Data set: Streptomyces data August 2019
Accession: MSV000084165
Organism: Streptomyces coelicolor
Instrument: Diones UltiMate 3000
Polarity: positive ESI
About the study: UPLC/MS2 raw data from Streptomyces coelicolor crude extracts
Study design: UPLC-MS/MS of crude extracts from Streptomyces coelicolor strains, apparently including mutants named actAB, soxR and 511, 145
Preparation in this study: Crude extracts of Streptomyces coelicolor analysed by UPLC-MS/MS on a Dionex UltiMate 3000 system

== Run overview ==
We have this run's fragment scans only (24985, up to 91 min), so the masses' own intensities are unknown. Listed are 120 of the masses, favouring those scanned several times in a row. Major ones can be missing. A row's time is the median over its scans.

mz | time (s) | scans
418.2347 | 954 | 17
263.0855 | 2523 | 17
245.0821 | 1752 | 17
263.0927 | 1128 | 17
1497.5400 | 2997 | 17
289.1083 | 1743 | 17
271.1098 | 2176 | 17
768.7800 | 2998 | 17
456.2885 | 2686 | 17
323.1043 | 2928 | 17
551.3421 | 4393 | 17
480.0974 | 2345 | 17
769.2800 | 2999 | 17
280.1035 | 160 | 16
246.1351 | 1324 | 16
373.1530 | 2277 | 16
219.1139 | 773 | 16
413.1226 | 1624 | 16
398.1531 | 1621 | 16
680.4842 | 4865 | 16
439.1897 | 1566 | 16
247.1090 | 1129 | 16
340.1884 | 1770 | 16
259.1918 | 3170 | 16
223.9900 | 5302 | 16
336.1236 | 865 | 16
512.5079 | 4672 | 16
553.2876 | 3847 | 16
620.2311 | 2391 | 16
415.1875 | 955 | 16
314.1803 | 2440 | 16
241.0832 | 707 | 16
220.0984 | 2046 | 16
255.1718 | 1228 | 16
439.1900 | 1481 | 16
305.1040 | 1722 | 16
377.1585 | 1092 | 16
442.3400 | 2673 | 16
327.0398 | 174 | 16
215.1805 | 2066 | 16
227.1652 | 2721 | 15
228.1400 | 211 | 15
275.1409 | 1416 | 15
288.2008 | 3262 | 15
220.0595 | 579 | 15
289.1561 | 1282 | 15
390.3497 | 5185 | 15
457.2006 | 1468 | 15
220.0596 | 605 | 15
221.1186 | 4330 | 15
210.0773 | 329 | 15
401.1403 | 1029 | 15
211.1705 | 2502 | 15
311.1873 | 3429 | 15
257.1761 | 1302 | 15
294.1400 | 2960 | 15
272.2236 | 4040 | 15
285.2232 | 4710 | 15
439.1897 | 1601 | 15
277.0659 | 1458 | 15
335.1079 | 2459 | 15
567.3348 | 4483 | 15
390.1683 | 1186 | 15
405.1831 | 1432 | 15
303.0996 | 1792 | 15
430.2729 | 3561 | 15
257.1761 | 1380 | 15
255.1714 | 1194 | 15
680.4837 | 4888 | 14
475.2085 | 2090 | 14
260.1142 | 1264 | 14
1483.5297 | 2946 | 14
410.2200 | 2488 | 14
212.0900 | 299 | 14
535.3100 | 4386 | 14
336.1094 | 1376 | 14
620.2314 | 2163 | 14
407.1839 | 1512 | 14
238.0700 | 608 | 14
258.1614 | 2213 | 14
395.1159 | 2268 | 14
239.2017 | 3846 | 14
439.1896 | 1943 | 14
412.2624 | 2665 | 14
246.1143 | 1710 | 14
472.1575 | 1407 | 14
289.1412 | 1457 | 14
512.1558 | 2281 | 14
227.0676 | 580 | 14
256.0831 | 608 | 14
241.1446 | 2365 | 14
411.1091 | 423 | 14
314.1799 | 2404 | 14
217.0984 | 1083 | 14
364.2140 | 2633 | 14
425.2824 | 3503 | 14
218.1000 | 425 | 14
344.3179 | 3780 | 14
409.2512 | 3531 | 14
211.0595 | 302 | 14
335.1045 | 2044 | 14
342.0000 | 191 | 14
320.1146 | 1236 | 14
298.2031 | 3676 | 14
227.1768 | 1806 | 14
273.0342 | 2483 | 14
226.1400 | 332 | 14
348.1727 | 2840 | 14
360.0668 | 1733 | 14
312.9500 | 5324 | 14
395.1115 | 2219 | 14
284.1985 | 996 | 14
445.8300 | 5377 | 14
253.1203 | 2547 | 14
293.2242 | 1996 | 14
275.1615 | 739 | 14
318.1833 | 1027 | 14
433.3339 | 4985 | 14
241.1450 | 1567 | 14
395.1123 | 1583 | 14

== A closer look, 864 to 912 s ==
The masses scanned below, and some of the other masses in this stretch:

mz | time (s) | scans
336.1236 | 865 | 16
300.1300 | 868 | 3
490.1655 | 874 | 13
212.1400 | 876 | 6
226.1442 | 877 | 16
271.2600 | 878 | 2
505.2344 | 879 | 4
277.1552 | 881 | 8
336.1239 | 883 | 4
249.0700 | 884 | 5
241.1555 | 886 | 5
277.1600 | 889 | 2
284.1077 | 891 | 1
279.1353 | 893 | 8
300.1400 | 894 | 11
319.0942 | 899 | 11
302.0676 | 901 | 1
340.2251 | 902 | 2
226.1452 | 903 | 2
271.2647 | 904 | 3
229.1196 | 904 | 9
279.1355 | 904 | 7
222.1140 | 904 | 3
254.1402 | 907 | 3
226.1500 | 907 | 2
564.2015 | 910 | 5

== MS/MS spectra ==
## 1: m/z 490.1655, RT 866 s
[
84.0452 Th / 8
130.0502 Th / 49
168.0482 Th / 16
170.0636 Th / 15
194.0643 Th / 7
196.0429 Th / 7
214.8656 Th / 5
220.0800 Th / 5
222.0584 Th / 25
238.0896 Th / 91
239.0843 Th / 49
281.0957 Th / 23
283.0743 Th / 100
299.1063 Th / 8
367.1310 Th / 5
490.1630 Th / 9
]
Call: Small ions: 130.0502 C5H8NO3+, 84.0452 C4H6NO+.

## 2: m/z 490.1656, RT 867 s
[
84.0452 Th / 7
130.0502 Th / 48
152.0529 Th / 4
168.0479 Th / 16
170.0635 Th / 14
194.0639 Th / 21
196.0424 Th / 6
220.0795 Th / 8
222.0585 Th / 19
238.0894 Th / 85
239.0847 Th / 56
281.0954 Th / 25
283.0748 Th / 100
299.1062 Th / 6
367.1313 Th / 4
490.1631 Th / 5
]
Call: Small ions: 130.0502 C5H8NO3+, 84.0452 C4H6NO+.

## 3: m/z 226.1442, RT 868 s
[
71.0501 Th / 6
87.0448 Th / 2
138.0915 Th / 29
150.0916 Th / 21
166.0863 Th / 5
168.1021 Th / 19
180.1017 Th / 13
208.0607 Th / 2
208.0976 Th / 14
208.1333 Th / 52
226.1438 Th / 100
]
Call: Composition C12H20NO3+; not identified further.

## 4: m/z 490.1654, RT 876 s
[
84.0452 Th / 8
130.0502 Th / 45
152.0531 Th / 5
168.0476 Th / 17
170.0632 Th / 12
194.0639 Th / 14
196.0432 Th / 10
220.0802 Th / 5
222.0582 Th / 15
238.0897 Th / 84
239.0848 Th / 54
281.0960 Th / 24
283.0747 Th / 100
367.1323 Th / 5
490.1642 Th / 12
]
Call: Small ions: 130.0502 C5H8NO3+, 84.0452 C4H6NO+.

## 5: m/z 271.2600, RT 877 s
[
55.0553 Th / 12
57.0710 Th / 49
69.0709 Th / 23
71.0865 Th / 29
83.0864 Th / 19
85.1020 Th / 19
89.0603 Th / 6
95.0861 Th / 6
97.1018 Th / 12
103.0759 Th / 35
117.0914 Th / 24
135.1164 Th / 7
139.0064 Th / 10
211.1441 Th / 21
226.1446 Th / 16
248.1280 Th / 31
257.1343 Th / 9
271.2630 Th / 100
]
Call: Small ions: 71.0865 C5H11+, 69.0709 C5H9+, 57.0710 C4H9+, 55.0553 C4H7+.

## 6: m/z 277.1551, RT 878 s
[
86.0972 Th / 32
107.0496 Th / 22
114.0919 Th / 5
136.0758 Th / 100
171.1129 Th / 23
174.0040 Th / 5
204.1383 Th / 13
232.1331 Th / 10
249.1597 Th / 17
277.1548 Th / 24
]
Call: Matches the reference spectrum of Cyclo(Tyr-Leu). Formula C15H20N2O3, ion [M+H]+, structure CC(C)CC1NC(=O)C(Cc2ccc(O)cc2)NC1=O. Stereochemistry is not determined.

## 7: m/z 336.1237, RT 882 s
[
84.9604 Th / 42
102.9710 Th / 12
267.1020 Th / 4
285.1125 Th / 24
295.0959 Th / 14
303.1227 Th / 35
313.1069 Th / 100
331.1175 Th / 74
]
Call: Likely calcium adduct ion: CaC14H22N3O4+.

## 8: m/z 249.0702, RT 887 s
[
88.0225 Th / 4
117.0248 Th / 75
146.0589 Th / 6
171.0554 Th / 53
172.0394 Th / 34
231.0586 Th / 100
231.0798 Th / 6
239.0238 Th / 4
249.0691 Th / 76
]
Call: C12H13N2O2S+; most likely C12H12N2O2S as [M+H]+. No structure assigned.

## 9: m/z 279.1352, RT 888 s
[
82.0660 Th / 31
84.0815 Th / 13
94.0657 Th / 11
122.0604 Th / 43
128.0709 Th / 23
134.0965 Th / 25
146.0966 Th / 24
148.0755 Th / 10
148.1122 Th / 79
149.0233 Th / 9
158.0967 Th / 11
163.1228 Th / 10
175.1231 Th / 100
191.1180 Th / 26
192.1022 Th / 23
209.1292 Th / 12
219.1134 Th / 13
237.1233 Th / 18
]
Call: Best ion formula, uncertain: C14H19N2O4+.

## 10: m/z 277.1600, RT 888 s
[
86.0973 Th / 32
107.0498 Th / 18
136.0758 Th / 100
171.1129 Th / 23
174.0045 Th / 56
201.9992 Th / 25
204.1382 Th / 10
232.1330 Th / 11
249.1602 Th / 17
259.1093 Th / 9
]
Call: Small ions: 107.0498 C7H7O+, 86.0973 C5H12N+.

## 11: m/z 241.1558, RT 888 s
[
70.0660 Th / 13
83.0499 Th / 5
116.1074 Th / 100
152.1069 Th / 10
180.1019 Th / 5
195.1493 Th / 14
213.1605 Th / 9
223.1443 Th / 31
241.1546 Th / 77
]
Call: C12H21N2O3+; most likely C12H20N2O3 as [M+H]+. No structure assigned. Class: Carboxylic acids and derivatives.

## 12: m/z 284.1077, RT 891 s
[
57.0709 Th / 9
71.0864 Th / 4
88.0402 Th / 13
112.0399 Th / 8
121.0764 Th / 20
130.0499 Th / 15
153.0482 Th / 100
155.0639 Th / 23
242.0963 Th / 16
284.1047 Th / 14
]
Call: Precursor loses C2H2O to 242.0963, C5H7NO3 to 155.0639. C12H18N3O3S+; most likely C12H17N3O3S as [M+H]+. No structure assigned.

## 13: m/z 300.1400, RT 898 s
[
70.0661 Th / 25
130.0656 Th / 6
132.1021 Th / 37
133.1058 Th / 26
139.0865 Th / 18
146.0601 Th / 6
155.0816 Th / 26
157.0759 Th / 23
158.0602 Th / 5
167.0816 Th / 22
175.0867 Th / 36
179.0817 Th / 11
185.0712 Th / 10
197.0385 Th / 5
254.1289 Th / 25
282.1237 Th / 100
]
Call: Small ions: 130.0656 C9H8N+, 70.0661 C4H8N+.

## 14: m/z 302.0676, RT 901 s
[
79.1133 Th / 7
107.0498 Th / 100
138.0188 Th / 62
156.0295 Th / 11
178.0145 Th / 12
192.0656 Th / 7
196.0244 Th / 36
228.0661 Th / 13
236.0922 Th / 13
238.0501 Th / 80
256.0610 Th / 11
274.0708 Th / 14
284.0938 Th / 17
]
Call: Composition C15H12NO6+; not identified further.

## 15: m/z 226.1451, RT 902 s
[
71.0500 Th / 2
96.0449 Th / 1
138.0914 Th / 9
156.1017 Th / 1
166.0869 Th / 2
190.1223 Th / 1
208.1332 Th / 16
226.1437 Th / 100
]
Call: Composition C12H20NO3+; not identified further.

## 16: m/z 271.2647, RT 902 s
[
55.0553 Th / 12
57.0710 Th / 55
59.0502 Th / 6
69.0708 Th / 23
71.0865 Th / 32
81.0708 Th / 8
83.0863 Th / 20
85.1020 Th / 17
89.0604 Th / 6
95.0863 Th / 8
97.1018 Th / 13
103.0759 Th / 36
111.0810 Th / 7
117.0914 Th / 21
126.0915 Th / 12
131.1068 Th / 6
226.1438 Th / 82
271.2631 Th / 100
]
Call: C17H35O2+; most likely C17H34O2 as [M+H]+. No structure assigned. Class: Fatty Acyls.
Structure candidates for C17H34O2 [M+H]+, most likely first:
  Methyl hexadecanoate, CCCCCCCCCCCCCCCC(=O)OC (0.10)
  something else (0.90)

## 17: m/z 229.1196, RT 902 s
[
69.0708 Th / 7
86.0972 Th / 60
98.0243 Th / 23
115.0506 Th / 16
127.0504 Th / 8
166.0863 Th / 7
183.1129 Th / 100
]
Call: C10H17N2O4+; most likely C10H16N2O4 as [M+H]+. No structure assigned. Class: Carboxylic acids and derivatives.
Structure candidates for C10H16N2O4 [M+H]+, most likely first:
  CC(C)CC(NC(=O)C=CC(N)=O)C(=O)O (in silico) (0.16)
  CCC(C)C(NC(=O)C=CC(N)=O)C(=O)O (in silico) (0.05)
  something else (0.79)

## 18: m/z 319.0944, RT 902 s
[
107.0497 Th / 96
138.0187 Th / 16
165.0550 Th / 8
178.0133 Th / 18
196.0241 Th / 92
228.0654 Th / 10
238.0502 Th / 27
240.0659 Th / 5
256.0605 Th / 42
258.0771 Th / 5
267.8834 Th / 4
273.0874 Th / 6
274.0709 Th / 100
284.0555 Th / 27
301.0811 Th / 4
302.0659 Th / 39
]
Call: C15H15N2O6+; most likely C15H14N2O6 as [M+H]+. No structure assigned.

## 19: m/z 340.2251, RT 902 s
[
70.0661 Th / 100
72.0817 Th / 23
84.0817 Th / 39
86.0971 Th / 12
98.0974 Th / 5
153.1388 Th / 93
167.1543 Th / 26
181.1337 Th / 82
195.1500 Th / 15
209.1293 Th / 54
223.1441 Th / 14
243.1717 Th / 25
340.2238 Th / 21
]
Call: C17H30N3O4+; most likely C17H29N3O4 as [M+H]+. No structure assigned.

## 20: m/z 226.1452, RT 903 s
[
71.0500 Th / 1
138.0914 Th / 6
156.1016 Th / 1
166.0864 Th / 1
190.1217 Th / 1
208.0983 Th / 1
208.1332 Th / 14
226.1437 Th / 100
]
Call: Composition C12H20NO3+; not identified further.

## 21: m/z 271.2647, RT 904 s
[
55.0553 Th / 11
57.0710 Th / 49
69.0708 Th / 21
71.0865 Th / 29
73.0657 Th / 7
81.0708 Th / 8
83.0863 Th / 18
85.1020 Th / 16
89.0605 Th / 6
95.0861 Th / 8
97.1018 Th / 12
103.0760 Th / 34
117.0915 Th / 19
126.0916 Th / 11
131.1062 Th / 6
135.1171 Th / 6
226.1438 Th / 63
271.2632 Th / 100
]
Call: C17H35O2+; most likely C17H34O2 as [M+H]+. No structure assigned. Class: Fatty Acyls.
Structure candidates for C17H34O2 [M+H]+, most likely first:
  Methyl hexadecanoate, CCCCCCCCCCCCCCCC(=O)OC (0.10)
  something else (0.90)

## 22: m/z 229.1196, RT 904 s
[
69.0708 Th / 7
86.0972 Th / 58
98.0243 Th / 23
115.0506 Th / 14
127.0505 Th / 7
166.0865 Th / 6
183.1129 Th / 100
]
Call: C10H17N2O4+; most likely C10H16N2O4 as [M+H]+. No structure assigned. Class: Carboxylic acids and derivatives.
Structure candidates for C10H16N2O4 [M+H]+, most likely first:
  CC(C)CC(NC(=O)C=CC(N)=O)C(=O)O (in silico) (0.16)
  CCC(C)C(NC(=O)C=CC(N)=O)C(=O)O (in silico) (0.05)
  something else (0.79)

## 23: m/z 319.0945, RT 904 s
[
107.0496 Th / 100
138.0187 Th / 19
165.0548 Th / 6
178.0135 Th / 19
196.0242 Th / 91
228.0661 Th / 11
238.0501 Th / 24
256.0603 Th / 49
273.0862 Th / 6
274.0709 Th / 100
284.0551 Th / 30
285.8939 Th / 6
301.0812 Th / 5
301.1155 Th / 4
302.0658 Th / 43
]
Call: C15H15N2O6+; most likely C15H14N2O6 as [M+H]+. No structure assigned.

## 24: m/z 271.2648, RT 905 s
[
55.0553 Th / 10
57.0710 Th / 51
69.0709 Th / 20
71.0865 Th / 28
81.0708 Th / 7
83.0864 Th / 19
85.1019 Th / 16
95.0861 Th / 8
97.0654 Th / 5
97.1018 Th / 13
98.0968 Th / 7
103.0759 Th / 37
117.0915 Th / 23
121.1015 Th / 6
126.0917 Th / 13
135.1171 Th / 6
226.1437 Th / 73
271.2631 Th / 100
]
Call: C17H35O2+; most likely C17H34O2 as [M+H]+. No structure assigned. Class: Fatty Acyls.
Structure candidates for C17H34O2 [M+H]+, most likely first:
  Methyl hexadecanoate, CCCCCCCCCCCCCCCC(=O)OC (0.10)
  something else (0.90)

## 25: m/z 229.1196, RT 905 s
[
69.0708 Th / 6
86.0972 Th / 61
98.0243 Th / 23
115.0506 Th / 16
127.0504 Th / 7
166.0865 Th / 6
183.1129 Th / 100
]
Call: C10H17N2O4+; most likely C10H16N2O4 as [M+H]+. No structure assigned. Class: Carboxylic acids and derivatives.
Structure candidates for C10H16N2O4 [M+H]+, most likely first:
  CC(C)CC(NC(=O)C=CC(N)=O)C(=O)O (in silico) (0.16)
  CCC(C)C(NC(=O)C=CC(N)=O)C(=O)O (in silico) (0.05)
  something else (0.79)

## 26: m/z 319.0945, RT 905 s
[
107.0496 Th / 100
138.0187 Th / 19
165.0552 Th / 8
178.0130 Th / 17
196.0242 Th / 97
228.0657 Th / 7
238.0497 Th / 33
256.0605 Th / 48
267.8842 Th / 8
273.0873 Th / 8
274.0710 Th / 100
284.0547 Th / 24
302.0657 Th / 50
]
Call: C15H15N2O6+; most likely C15H14N2O6 as [M+H]+. No structure assigned.

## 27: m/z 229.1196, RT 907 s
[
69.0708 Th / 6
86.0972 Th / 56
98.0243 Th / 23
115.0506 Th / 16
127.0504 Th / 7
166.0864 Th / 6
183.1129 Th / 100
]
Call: C10H17N2O4+; most likely C10H16N2O4 as [M+H]+. No structure assigned. Class: Carboxylic acids and derivatives.
Structure candidates for C10H16N2O4 [M+H]+, most likely first:
  CC(C)CC(NC(=O)C=CC(N)=O)C(=O)O (in silico) (0.16)
  CCC(C)C(NC(=O)C=CC(N)=O)C(=O)O (in silico) (0.05)
  something else (0.79)

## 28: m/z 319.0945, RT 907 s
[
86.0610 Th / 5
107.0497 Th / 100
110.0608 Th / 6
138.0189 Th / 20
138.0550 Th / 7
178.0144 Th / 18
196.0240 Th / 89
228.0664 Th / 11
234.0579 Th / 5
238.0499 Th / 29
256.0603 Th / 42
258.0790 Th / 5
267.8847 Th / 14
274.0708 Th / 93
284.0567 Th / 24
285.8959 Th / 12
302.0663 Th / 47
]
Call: C15H15N2O6+; most likely C15H14N2O6 as [M+H]+. No structure assigned.

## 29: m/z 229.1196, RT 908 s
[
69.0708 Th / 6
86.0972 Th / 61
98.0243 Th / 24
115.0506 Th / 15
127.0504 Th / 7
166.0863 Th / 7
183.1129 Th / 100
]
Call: C10H17N2O4+; most likely C10H16N2O4 as [M+H]+. No structure assigned. Class: Carboxylic acids and derivatives.
Structure candidates for C10H16N2O4 [M+H]+, most likely first:
  CC(C)CC(NC(=O)C=CC(N)=O)C(=O)O (in silico) (0.16)
  CCC(C)C(NC(=O)C=CC(N)=O)C(=O)O (in silico) (0.05)
  something else (0.79)

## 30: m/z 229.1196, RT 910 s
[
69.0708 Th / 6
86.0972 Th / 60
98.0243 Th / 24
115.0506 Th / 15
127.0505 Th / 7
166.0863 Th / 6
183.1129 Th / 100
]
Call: C10H17N2O4+; most likely C10H16N2O4 as [M+H]+. No structure assigned. Class: Carboxylic acids and derivatives.
Structure candidates for C10H16N2O4 [M+H]+, most likely first:
  CC(C)CC(NC(=O)C=CC(N)=O)C(=O)O (in silico) (0.16)
  CCC(C)C(NC(=O)C=CC(N)=O)C(=O)O (in silico) (0.05)
  something else (0.79)

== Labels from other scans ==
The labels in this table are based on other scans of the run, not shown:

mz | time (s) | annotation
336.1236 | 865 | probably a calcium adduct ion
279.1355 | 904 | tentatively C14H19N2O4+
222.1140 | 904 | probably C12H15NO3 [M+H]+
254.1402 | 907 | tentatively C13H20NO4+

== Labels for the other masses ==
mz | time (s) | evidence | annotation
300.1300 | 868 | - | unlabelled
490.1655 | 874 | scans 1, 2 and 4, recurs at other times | unlabelled (perhaps background, or a peak's tail)
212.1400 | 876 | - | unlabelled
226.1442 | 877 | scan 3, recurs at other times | C12H20NO3+ (perhaps background, or a peak's tail)
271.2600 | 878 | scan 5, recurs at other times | unlabelled (perhaps background, or a peak's tail)
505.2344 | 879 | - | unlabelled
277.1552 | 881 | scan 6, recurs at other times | putatively Cyclo(Tyr-Leu) or an isomer, C15H20N2O3 [M+H]+ (perhaps background, or a peak's tail)
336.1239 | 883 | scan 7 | probably a calcium adduct ion
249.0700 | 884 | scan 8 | probably C12H12N2O2S [M+H]+
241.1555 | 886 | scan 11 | probably C12H20N2O3 [M+H]+
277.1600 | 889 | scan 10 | unlabelled
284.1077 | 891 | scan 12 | probably C12H17N3O3S [M+H]+
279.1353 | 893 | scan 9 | tentatively C14H19N2O4+
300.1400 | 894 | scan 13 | unlabelled
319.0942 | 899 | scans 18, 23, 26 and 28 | probably C15H14N2O6 [M+H]+
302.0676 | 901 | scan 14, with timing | probably [M+H-NH3]+ of the molecule that gives 319.0942 (C15H14N2O6)
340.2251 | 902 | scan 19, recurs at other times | probably C17H29N3O4 [M+H]+ (perhaps background, or a peak's tail)
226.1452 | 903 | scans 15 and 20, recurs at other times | C12H20NO3+ (perhaps background, or a peak's tail)
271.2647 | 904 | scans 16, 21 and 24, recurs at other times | probably C17H34O2 [M+H]+ (perhaps background, or a peak's tail)
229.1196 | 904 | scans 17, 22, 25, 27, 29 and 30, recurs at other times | probably C10H16N2O4 [M+H]+ (perhaps background, or a peak's tail)
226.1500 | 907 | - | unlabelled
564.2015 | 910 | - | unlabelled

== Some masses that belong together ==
- At 899 s, 2 masses probably come from one molecule, C15H14N2O6: 319.0942 [M+H]+ and 302.0676 [M+H-NH3]+.